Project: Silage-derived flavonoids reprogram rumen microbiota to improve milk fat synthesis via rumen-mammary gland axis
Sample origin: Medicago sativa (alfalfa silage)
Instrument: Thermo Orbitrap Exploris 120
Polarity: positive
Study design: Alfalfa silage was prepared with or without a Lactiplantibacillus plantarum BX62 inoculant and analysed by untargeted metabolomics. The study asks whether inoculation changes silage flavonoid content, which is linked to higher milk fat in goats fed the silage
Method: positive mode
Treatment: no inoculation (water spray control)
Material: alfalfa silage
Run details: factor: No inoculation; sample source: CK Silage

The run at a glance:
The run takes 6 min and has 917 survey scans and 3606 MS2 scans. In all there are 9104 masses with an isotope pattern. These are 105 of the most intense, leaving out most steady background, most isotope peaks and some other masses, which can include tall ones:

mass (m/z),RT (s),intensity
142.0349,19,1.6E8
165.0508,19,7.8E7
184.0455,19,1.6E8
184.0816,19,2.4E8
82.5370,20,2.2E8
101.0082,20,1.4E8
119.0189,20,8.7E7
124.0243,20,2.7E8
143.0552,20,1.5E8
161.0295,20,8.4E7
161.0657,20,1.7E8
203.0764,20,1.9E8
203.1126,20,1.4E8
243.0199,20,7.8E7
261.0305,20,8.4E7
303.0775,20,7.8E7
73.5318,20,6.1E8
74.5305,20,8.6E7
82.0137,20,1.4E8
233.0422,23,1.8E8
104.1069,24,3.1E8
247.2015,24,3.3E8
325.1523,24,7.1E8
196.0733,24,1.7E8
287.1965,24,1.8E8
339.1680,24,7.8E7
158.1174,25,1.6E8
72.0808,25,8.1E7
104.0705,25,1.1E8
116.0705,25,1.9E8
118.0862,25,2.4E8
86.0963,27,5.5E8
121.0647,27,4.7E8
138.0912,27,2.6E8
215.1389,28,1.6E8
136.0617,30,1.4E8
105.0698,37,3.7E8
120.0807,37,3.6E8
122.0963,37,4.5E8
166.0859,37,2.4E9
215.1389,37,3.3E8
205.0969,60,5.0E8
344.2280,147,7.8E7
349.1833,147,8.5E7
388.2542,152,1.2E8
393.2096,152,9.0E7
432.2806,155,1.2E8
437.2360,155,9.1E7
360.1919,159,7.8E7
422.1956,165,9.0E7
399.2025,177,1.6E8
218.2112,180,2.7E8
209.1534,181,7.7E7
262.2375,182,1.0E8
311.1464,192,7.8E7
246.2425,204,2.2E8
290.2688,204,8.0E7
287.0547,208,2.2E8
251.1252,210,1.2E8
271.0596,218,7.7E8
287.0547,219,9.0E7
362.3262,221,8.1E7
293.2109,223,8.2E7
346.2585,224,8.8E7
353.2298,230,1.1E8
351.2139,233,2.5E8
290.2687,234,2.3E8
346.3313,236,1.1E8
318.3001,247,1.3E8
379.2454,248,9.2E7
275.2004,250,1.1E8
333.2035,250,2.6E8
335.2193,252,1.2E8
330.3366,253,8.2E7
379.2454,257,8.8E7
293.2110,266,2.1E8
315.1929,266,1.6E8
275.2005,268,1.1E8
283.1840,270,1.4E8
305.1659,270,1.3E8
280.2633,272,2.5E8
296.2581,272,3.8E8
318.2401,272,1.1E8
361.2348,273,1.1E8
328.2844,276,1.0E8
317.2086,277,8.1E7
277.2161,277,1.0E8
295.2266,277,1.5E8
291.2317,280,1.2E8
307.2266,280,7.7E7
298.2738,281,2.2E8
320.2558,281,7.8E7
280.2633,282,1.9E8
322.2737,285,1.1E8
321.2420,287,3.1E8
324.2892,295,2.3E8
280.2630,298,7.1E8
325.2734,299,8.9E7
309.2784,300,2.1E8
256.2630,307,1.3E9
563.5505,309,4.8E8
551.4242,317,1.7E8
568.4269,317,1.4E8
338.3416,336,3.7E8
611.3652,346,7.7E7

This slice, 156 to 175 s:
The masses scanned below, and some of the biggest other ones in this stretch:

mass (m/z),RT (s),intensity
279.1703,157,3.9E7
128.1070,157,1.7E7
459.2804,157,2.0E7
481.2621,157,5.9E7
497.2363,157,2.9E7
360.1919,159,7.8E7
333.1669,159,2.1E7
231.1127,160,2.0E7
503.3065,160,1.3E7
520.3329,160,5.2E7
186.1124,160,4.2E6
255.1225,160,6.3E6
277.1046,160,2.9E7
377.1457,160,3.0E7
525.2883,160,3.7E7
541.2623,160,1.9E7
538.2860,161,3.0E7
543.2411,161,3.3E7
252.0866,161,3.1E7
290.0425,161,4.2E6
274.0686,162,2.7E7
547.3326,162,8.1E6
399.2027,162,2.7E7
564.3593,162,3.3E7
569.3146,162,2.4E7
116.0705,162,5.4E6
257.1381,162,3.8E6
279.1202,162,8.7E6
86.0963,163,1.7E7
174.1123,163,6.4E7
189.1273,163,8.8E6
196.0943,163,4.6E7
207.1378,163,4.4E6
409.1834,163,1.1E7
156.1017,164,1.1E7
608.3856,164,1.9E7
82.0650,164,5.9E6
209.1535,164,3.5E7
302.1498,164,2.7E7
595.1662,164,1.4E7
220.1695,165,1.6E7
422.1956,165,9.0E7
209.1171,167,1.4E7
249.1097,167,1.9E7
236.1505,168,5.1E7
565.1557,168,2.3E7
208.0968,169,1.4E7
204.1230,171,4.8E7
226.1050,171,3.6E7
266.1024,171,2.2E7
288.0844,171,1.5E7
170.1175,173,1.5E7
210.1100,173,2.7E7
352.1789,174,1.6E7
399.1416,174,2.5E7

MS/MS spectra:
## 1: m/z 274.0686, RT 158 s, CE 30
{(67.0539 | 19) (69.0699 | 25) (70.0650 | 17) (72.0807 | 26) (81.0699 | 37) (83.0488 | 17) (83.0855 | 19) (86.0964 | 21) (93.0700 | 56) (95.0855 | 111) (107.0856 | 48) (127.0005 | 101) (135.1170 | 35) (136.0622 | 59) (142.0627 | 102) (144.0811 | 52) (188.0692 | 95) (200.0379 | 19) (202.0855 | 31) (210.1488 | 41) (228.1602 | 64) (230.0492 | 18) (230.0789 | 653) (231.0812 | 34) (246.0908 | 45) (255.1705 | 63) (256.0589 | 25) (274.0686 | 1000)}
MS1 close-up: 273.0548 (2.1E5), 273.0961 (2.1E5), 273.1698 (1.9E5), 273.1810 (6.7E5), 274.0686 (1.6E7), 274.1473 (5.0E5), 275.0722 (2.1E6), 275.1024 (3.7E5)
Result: Tentatively n-carboxyacetyl-d-phenylalanine, O=C(O)CC(=O)NC(Cc1ccccc1)C(=O)O or a related isomer (C12H13NO5, [M+Na]+). (p = 0.50).
Candidates for C12H13NO5 [M+Na]+, with the chance of each:
  n-carboxyacetyl-d-phenylalanine, O=C(O)CC(=O)NC(Cc1ccccc1)C(=O)O (0.40)
  other (0.60)
Annotated peaks:
  274.0686 = C12H13NNaO5+ precursor
  230.0789 = C11H13NNaO3+
  188.0692 = C9H11NNaO2+
  144.0811 = C10H10N+
  142.0627 = C8H9NNa+
  127.0005 = C3H4NaO4+
  107.0856 = C8H11+
  95.0855 = C7H11+
  93.0700 = C7H9+
  81.0699 = C6H9+

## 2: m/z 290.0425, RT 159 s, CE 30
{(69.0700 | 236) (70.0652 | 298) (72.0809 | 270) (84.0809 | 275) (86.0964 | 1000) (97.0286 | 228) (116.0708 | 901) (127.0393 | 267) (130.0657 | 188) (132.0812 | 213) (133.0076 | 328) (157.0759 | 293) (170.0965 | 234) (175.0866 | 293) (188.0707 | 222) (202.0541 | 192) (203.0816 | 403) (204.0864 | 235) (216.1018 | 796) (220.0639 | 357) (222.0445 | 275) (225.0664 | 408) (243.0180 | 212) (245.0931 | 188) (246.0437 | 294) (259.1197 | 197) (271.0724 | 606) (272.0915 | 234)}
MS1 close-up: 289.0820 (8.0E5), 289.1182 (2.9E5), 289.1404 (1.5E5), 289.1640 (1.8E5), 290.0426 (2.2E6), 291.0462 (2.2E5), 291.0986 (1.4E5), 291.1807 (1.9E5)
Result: Appears at about the same time as scan 1, and the two masses fit one molecule, C12H13NO5, as [M+Na]+ there and [M+K]+ here. So this ion is probably C12H13KNO5+.

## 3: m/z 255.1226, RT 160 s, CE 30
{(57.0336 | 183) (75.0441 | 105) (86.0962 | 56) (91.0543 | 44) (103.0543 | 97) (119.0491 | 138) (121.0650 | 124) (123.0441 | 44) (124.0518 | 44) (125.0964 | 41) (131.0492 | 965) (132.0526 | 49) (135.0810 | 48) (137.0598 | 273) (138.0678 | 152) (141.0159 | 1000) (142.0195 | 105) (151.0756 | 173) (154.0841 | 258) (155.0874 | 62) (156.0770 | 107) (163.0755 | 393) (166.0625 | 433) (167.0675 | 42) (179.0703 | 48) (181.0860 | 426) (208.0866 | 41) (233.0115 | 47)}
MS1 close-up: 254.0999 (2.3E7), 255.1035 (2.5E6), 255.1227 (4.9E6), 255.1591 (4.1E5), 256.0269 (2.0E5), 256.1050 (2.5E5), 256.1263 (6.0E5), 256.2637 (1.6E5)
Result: C13H19O5+; most likely C13H18O5 as [M+H]+. No structure assigned. (p = 0.96).
Annotated peaks:
  181.0860 = C10H13O3+
  179.0703 = C10H11O3+
  166.0625 = C9H10O3+•
  163.0755 = C10H11O2+
  151.0756 = C9H11O2+
  138.0678 = C8H10O2+•
  137.0598 = C8H9O2+
  135.0810 = C9H11O+
  131.0492 = C9H7O+
  125.0964 = C8H13O+
  123.0441 = C7H7O2+
  121.0650 = C8H9O+
  119.0491 = C8H7O+
  103.0543 = C8H7+
  91.0543 = C7H7+
  75.0441 = C3H7O2+
  57.0336 = C3H5O+

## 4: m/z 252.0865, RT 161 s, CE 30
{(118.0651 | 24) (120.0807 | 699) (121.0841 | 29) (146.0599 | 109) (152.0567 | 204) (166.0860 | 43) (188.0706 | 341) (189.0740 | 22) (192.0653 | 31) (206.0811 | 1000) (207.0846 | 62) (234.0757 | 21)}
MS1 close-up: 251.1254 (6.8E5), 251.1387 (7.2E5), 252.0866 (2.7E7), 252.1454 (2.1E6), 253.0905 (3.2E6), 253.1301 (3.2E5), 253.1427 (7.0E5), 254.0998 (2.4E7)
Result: Elutes with scan 1, and together they fit one molecule, C12H13NO5, as [M+Na]+ there and [M+H]+ here. Likely n-carboxyacetyl-d-phenylalanine, O=C(O)CC(=O)NC(Cc1ccccc1)C(=O)O (C12H13NO5, [M+H]+). (p = 0.74).
Candidates for C12H13NO5 [M+H]+, with the chance of each:
  n-carboxyacetyl-d-phenylalanine, O=C(O)CC(=O)NC(Cc1ccccc1)C(=O)O (0.74)
  other (0.26)
Annotated peaks:
  206.0811 = C11H12NO3+
  188.0706 = C11H10NO2+
  166.0860 = C9H12NO2+ from *NC(Cc1ccccc1)C(=O)O
  146.0599 = C9H8NO+
  120.0807 = C8H10N+ phenylalanine immonium

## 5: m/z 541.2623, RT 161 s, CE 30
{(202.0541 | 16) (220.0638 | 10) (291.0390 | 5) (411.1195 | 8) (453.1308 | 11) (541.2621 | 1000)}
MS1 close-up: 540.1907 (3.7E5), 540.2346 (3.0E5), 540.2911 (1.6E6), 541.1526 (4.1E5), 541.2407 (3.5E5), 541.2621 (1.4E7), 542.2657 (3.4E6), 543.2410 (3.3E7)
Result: The ion is C22H46KO12+. This ion alone may not settle the call.

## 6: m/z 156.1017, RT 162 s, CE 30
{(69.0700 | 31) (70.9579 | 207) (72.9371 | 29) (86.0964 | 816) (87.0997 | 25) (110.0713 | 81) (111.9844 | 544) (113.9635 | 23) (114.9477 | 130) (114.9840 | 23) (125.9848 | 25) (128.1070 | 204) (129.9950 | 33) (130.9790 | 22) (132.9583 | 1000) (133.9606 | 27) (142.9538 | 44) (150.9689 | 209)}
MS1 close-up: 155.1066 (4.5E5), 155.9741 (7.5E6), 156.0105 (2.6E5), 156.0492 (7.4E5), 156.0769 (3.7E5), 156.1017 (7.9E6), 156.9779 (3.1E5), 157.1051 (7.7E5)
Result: The ion is C8H14NO2+. Much of the strong signal is not assigned to this ion. The spectrum may be mixed.

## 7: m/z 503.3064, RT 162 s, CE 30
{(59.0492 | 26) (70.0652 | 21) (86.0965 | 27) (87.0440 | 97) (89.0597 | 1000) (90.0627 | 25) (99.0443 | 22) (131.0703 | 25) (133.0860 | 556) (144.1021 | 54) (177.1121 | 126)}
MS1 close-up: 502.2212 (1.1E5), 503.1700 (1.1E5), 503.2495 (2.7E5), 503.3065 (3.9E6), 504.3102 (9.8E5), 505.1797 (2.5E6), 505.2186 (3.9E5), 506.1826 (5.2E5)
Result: Appears at about the same time as scan 5, and the two masses fit one molecule, C22H46O12, as [M+K]+ there and [M+H]+ here. Putatively undecaethylene glycol (C22H46O12, [M+H]+): OCCOCCOCCOCCOCCOCCOCCOCCOCCOCCOCCO.
Annotated peaks:
  177.1121 = C8H17O4+ from *CCOCCOCCOCCO
  133.0860 = C6H13O3+ from *CCOCCOCCO
  131.0703 = C6H11O3+
  89.0597 = C4H9O2+ from *CCOCCO
  87.0440 = C4H7O2+

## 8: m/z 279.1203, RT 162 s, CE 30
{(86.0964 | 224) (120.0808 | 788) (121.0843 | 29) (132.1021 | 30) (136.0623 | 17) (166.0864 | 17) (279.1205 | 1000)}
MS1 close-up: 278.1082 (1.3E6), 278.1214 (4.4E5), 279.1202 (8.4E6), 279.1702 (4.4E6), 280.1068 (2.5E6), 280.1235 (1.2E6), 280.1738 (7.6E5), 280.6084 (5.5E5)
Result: Low-mass fragments fit 120.0808 C8H10N+, 86.0964 C5H12N+. Possible markers: 120.0808 (phenylalanine immonium), 86.0964 (leucine or isoleucine immonium).

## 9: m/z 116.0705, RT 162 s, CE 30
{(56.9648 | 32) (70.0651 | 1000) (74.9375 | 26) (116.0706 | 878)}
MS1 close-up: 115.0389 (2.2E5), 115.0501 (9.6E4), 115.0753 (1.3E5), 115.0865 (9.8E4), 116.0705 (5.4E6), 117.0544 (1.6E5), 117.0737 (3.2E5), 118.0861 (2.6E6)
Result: Tentatively Proline, O=C(O)C1CCCN1 (C5H9NO2, [M+H]+). (p = 0.54). Likely class: Carboxylic acids and derivatives.
Candidates for C5H9NO2 [M+H]+, with the chance of each:
  Proline, O=C(O)C1CCCN1 (0.54)
  other (0.46)
Annotated peaks:
  116.0706 = C5H10NO2+ precursor
  70.0651 = C4H8N+

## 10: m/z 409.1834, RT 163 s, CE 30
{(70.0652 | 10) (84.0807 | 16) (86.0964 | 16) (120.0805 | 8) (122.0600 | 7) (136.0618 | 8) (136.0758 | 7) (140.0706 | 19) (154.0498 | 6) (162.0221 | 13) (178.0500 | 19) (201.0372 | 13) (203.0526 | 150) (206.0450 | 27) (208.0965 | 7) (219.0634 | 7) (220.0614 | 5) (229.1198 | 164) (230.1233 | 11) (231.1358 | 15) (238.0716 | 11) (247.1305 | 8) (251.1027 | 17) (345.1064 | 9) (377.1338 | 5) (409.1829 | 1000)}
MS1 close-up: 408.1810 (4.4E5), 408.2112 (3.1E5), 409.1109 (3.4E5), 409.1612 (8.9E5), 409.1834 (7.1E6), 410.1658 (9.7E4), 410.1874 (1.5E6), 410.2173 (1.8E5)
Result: C19H30NaO8+; most likely C19H30O8 as [M+Na]+. No structure assigned. This scan alone may not settle the call. (p = 0.91).
Annotated peaks:
  409.1829 = C19H30NaO8+ precursor
  247.1305 = C13H20NaO3+
  231.1358 = C13H20NaO2+
  229.1198 = C13H18NaO2+
  219.0634 = C10H12NaO4+
  203.0526 = C6H12NaO6+
  201.0372 = C6H10NaO6+

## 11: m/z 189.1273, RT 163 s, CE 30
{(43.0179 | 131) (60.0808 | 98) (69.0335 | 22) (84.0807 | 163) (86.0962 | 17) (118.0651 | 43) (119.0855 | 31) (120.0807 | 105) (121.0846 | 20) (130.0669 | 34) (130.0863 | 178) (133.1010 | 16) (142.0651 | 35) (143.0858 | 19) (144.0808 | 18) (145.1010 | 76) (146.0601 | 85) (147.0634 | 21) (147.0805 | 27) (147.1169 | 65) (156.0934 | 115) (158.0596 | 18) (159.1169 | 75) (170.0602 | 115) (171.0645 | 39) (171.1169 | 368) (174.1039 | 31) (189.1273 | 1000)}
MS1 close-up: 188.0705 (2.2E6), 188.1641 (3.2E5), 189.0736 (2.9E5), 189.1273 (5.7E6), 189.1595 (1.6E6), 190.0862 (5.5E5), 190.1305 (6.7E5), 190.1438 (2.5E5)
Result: Mass differences fit H2O to 171.1169, CH2O to 159.1169, C2H2O to 147.1169. Low-mass fragments fit 171.1169 C13H15+, 159.1169 C12H15+, 147.1169 C11H15+, 145.1010 C11H13+, 143.0858 C11H11+, 120.0807 C8H10N+, 119.0855 C9H11+, 118.0651 C8H8N+, 69.0335 C4H5O+, 43.0179 C2H3O+. Possible markers: 120.0807 (phenylalanine immonium).

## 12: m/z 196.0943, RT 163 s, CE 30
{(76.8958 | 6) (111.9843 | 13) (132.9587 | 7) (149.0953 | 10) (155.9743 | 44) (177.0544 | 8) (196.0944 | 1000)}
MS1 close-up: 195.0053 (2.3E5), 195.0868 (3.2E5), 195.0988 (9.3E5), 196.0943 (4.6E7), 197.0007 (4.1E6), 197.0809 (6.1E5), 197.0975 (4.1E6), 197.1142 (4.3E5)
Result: The ion is C8H15NNaO3+. This ion alone may not settle the call.

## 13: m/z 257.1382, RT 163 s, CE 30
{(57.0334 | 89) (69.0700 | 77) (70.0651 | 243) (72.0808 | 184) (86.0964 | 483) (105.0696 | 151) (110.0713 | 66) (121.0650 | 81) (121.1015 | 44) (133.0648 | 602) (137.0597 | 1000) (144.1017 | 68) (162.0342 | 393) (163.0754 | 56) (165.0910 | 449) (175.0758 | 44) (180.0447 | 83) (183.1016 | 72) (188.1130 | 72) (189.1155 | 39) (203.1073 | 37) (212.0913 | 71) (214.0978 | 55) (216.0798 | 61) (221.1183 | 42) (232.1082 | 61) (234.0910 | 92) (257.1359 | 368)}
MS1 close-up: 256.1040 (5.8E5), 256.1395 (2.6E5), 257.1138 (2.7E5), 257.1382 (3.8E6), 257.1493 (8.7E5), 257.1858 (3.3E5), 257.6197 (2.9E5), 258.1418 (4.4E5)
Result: Low-mass fragments fit 121.0650 C8H9O+, 110.0713 C5H8N3+, 105.0696 C8H9+, 86.0964 C5H12N+, 72.0808 C4H10N+, 70.0651 C4H8N+, 69.0700 C5H9+, 57.0334 C3H5O+. Possible markers: 86.0964 (leucine or isoleucine immonium), 70.0651 (proline immonium).

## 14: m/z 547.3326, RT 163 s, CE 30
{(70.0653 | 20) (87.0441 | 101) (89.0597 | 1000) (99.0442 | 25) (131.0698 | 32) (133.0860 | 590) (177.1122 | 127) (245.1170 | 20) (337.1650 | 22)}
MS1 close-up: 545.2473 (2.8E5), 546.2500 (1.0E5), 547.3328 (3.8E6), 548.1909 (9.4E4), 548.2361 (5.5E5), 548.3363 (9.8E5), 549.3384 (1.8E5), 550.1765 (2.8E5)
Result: Likely dodecaethylene glycol, OCCOCCOCCOCCOCCOCCOCCOCCOCCOCCOCCOCCO (C24H50O13, [M+H]+). (p = 0.84).
Candidates for C24H50O13 [M+H]+, with the chance of each:
  dodecaethylene glycol, OCCOCCOCCOCCOCCOCCOCCOCCOCCOCCOCCOCCO (0.84)
  other (0.16)
Annotated peaks:
  177.1122 = C8H17O4+ from *CCOCCOCCOCCO
  133.0860 = C6H13O3+ from *CCOCCOCCO
  89.0597 = C4H9O2+ from *CCOCCO
  87.0441 = C4H7O2+

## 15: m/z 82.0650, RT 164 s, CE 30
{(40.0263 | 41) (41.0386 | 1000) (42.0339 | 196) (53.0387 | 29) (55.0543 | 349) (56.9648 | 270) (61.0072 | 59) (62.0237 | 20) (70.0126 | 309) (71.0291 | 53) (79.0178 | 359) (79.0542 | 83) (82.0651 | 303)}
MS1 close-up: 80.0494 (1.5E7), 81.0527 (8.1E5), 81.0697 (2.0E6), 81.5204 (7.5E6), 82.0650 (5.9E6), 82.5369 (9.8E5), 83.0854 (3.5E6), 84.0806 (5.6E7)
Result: The ion is C5H8N+. This scan alone may not settle the call. (p = 0.97) The spectrum may be mixed.
Annotated peaks:
  82.0651 = C5H8N+ precursor
  55.0543 = C4H7+
  42.0339 = C2H4N+
  41.0386 = C3H5+

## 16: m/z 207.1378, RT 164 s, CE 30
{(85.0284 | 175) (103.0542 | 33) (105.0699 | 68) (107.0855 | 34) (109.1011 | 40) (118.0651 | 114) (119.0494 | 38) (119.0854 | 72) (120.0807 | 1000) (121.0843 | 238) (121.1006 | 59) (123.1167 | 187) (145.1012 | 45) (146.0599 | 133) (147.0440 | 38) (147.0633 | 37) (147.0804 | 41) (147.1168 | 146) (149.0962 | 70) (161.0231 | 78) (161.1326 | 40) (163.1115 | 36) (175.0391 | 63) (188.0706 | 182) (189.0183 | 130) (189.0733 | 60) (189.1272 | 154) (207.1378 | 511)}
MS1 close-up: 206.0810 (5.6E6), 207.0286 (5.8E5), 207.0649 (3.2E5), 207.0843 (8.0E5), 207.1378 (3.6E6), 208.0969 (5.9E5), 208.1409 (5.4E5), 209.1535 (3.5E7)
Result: Mass differences fit H2O to 189.1272, C2H4O2 to 147.1168. Low-mass fragments fit 149.0962 C10H13O+, 147.1168 C11H15+, 123.1167 C9H15+, 119.0854 C9H11+, 105.0699 C8H9+, 85.0284 C4H5O2+.

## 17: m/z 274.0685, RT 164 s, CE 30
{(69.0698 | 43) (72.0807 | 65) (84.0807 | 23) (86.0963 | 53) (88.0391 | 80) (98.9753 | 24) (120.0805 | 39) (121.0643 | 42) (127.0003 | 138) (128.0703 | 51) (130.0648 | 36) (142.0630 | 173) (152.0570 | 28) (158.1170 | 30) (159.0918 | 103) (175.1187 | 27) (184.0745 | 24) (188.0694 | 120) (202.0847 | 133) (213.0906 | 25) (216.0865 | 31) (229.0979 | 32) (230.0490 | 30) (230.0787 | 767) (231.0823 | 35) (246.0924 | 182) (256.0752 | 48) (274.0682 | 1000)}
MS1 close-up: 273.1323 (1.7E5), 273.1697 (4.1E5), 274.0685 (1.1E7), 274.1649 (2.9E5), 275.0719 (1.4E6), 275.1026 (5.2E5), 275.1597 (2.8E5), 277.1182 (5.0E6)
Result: Appears at about the same time as scan 4, and together they fit one molecule, C12H13NO5, as [M+H]+ there and [M+Na]+ here. Likely n-carboxyacetyl-d-phenylalanine, O=C(O)CC(=O)NC(Cc1ccccc1)C(=O)O (C12H13NO5, [M+Na]+). (p = 0.72). Likely class: Carboxylic acids and derivatives.
Candidates for C12H13NO5 [M+Na]+, with the chance of each:
  n-carboxyacetyl-d-phenylalanine, O=C(O)CC(=O)NC(Cc1ccccc1)C(=O)O (0.72)
  other (0.28)
Annotated peaks:
  274.0682 = C12H13NNaO5+ precursor
  230.0787 = C11H13NNaO3+
  202.0847 = C10H13NNaO2+
  142.0630 = C8H9NNa+
  130.0648 = C9H8N+
  128.0703 = C6H10NO2+
  127.0003 = C3H4NaO4+
  121.0643 = C8H9O+
  120.0805 = C8H10N+ phenylalanine immonium
  88.0391 = C3H6NO2+
  72.0807 = C4H10N+
  69.0698 = C5H9+

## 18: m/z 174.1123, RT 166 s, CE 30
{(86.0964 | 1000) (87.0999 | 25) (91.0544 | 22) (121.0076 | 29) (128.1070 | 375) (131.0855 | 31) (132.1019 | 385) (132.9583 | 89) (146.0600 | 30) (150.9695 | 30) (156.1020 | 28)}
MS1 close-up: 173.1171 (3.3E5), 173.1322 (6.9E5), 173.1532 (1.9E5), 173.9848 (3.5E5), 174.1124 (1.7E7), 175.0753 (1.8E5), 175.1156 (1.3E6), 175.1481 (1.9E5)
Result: N-acetyl-l-leucine, C8H15NO3, [M+H]+, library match (level 2). SMILES CC(=O)NC(CC(C)C)C(=O)O The spectrum does not separate it from N-Acetyl-D-allo-isoleucine (CCC(C)C(NC(C)=O)C(=O)O).
Annotated peaks:
  156.1020 = C8H14NO2+
  132.1019 = C6H14NO2+
  128.1070 = C7H14NO+
  86.0964 = C5H12N+

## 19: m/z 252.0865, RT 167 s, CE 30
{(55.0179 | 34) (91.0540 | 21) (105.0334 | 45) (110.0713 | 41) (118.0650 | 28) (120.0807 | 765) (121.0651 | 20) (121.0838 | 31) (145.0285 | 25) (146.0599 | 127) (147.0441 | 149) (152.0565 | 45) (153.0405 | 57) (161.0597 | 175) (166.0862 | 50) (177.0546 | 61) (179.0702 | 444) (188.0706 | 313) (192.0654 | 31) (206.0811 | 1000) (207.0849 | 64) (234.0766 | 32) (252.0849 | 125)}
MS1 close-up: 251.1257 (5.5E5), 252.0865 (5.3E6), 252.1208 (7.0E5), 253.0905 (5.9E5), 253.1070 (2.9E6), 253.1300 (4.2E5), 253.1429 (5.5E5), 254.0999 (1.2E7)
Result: Appears at about the same time as scan 1, and the two masses fit one molecule, C12H13NO5, as [M+Na]+ there and [M+H]+ here. Likely n-carboxyacetyl-d-phenylalanine, O=C(O)CC(=O)NC(Cc1ccccc1)C(=O)O (C12H13NO5, [M+H]+). (p = 0.71).
Candidates for C12H13NO5 [M+H]+, with the chance of each:
  n-carboxyacetyl-d-phenylalanine, O=C(O)CC(=O)NC(Cc1ccccc1)C(=O)O (0.71)
  other (0.29)
Annotated peaks:
  252.0849 = C12H14NO5+ precursor
  206.0811 = C11H12NO3+
  188.0706 = C11H10NO2+
  179.0702 = C10H11O3+
  177.0546 = C10H9O3+
  166.0862 = C9H12NO2+ from *NC(Cc1ccccc1)C(=O)O
  161.0597 = C10H9O2+
  147.0441 = C9H7O2+
  146.0599 = C9H8NO+
  120.0807 = C8H10N+ phenylalanine immonium
  105.0334 = C7H5O+

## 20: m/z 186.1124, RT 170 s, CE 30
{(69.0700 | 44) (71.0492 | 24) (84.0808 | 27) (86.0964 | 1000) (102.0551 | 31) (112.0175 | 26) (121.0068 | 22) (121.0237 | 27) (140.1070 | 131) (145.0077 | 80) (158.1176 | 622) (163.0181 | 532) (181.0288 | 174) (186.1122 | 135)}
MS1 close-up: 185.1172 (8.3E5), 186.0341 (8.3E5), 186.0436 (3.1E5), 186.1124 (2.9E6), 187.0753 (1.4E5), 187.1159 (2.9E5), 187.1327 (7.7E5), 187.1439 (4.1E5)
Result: The ion is C9H16NO3+. (p = 0.99).
Annotated peaks:
  186.1122 = C9H16NO3+ precursor
  158.1176 = C8H16NO2+
  140.1070 = C8H14NO+
  86.0964 = C5H12N+
  69.0700 = C5H9+

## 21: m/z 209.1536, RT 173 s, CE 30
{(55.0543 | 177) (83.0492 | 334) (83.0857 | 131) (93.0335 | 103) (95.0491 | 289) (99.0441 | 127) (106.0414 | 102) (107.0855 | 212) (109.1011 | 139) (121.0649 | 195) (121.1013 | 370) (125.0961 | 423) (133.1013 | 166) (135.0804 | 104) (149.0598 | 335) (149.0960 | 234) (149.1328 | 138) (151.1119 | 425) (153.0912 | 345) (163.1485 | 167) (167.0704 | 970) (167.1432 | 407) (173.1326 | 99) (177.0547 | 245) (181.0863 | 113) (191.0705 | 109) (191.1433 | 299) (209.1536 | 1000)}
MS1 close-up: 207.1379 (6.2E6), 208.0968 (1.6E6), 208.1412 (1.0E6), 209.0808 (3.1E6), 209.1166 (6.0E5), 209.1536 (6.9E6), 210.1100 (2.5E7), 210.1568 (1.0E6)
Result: C13H21O2+; most likely C13H20O2 as [M+H]+. No structure assigned. (p = 0.92).
Candidates for C13H20O2 [M+H]+, with the chance of each:
  CC(=O)C=CC12OC1(C)CCCC2(C)C (0.19)
  3,3,5-trimethyl-4-[(E)-3-oxobut-1-enyl]cyclohexan-1-one, CC(=O)C=CC1C(C)CC(=O)CC1(C)C (0.06)
  other (0.75)
Annotated peaks:
  209.1536 = C13H21O2+ precursor
  191.1433 = C13H19O+
  173.1326 = C13H17+
  167.1432 = C11H19O+
  163.1485 = C12H19+
  153.0912 = C9H13O2+
  151.1119 = C10H15O+
  149.1328 = C11H17+
  149.0960 = C10H13O+
  135.0804 = C9H11O+
  133.1013 = C10H13+
  125.0961 = C8H13O+
  121.1013 = C9H13+
  121.0649 = C8H9O+
  109.1011 = C8H13+
  107.0855 = C8H11+
  106.0414 = C7H6O+•
  99.0441 = C5H7O2+
  95.0491 = C6H7O+
  93.0335 = C6H5O+
  83.0857 = C6H11+
  83.0492 = C5H7O+
  55.0543 = C4H7+

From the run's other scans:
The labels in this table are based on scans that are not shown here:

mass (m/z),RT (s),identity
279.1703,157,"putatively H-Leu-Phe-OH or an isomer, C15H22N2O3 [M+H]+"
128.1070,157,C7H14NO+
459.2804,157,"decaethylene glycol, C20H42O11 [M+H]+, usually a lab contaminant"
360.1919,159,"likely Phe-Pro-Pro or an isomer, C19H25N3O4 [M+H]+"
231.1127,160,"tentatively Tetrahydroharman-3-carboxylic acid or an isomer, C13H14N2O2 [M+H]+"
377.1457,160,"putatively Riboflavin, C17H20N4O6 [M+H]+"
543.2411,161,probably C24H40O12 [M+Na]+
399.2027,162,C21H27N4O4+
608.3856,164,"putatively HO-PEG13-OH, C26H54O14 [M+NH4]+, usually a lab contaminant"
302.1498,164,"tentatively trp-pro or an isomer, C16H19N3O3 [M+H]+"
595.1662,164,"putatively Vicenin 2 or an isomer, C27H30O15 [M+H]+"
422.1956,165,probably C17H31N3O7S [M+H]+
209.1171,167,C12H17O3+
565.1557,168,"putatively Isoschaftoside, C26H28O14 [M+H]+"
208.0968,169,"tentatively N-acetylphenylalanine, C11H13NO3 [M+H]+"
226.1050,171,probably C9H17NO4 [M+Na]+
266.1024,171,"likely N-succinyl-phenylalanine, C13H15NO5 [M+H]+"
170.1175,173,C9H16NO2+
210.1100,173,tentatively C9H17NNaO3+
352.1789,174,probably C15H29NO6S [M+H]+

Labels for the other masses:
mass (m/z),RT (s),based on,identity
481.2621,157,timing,"probably [M+Na]+ of the molecule that gives 459.2804 (decaethylene glycol), usually a lab contaminant"
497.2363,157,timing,"probably [M+K]+ of the molecule that gives 459.2804 (decaethylene glycol), usually a lab contaminant"
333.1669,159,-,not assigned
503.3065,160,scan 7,"putatively undecaethylene glycol, C22H46O12 [M+H]+, usually a lab contaminant"
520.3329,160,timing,"probably [M+NH4]+ of the molecule that gives 503.3065 (putatively undecaethylene glycol), usually a lab contaminant"
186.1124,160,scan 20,C9H16NO3+
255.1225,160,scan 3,probably C13H18O5 [M+H]+
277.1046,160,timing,probably [M+Na]+ of the molecule that gives 255.1225 (C13H18O5)
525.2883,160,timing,"probably [M+Na]+ of the molecule that gives 503.3065 (putatively undecaethylene glycol), usually a lab contaminant"
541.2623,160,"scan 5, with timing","probably [M+K]+ of the molecule that gives 503.3065 (putatively undecaethylene glycol), usually a lab contaminant"
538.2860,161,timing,probably [M+NH4]+ of the molecule that gives 543.2411 (C24H40O12)
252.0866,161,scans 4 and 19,"likely n-carboxyacetyl-d-phenylalanine, C12H13NO5 [M+H]+"
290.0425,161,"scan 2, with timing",probably [M+K]+ of the molecule that gives 252.0866 (likely n-carboxyacetyl-d-phenylalanine)
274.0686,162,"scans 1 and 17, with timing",probably [M+Na]+ of the molecule that gives 252.0866 (likely n-carboxyacetyl-d-phenylalanine)
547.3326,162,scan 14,"likely dodecaethylene glycol, C24H50O13 [M+H]+, usually a lab contaminant"
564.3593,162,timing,"probably [M+NH4]+ of the molecule that gives 547.3326 (likely dodecaethylene glycol), usually a lab contaminant"
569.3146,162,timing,"probably [M+Na]+ of the molecule that gives 547.3326 (likely dodecaethylene glycol), usually a lab contaminant"
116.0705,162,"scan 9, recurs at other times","tentatively Proline, C5H9NO2 [M+H]+ (perhaps background, or a peak's tail)"
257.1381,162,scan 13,not assigned
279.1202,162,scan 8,not assigned
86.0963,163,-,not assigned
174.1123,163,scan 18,"putatively N-acetyl-l-leucine or an isomer, C8H15NO3 [M+H]+"
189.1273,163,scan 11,not assigned
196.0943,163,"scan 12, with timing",probably [M+Na]+ of the molecule that gives 174.1123 (putatively N-acetyl-l-leucine or an isomer)
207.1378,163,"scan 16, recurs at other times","not assigned (perhaps background, or a peak's tail)"
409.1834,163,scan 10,"probably C19H30O8 [M+Na]+, in a PEG-type series, so probably a contaminant"
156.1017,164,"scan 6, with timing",probably [M+H-H2O]+ of the molecule that gives 174.1123 (putatively N-acetyl-l-leucine or an isomer)
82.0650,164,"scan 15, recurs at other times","probably C5H8N+ (the spectrum may be mixed) (perhaps background, or a peak's tail)"
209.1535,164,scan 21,probably C13H20O2 [M+H]+
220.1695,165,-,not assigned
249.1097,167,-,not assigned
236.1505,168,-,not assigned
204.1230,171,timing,probably [M+H]+ of the molecule that gives 226.1050 (C9H17NO4)
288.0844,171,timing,probably [M+Na]+ of the molecule that gives 266.1024 (likely N-succinyl-phenylalanine)
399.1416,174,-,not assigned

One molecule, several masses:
- At 157 s, 3 masses probably come from one molecule, decaethylene glycol (C20H42O11), usually a lab contaminant: 459.2804 [M+H]+, 481.2621 [M+Na]+ and 497.2363 [M+K]+.
- At 160 s, 4 masses probably come from one molecule, putatively undecaethylene glycol (C22H46O12), usually a lab contaminant: 503.3065 [M+H]+, 525.2883 [M+Na]+, 520.3329 [M+NH4]+ and 541.2623 [M+K]+.
- At 160 s, 2 masses probably come from one molecule, C13H18O5: 255.1225 [M+H]+ and 277.1046 [M+Na]+.
- At 161 s, 2 masses probably come from one molecule, C24H40O12: 543.2411 [M+Na]+ and 538.2860 [M+NH4]+.
- At 161 s, 3 masses probably come from one molecule, likely n-carboxyacetyl-d-phenylalanine (C12H13NO5): 252.0866 [M+H]+, 274.0686 [M+Na]+ and 290.0425 [M+K]+.
- At 162 s, 3 masses probably come from one molecule, likely dodecaethylene glycol (C24H50O13), usually a lab contaminant: 547.3326 [M+H]+, 569.3146 [M+Na]+ and 564.3593 [M+NH4]+.
- At 163 s, 3 masses probably come from one molecule, putatively N-acetyl-l-leucine or an isomer (C8H15NO3): 174.1123 [M+H]+, 196.0943 [M+Na]+ and 156.1017 [M+H-H2O]+.
- At 171 s, 2 masses probably come from one molecule, likely N-succinyl-phenylalanine (C13H15NO5): 266.1024 [M+H]+ and 288.0844 [M+Na]+.
- At 171 s, 2 masses probably come from one molecule, C9H17NO4: 226.1050 [M+Na]+ and 204.1230 [M+H]+.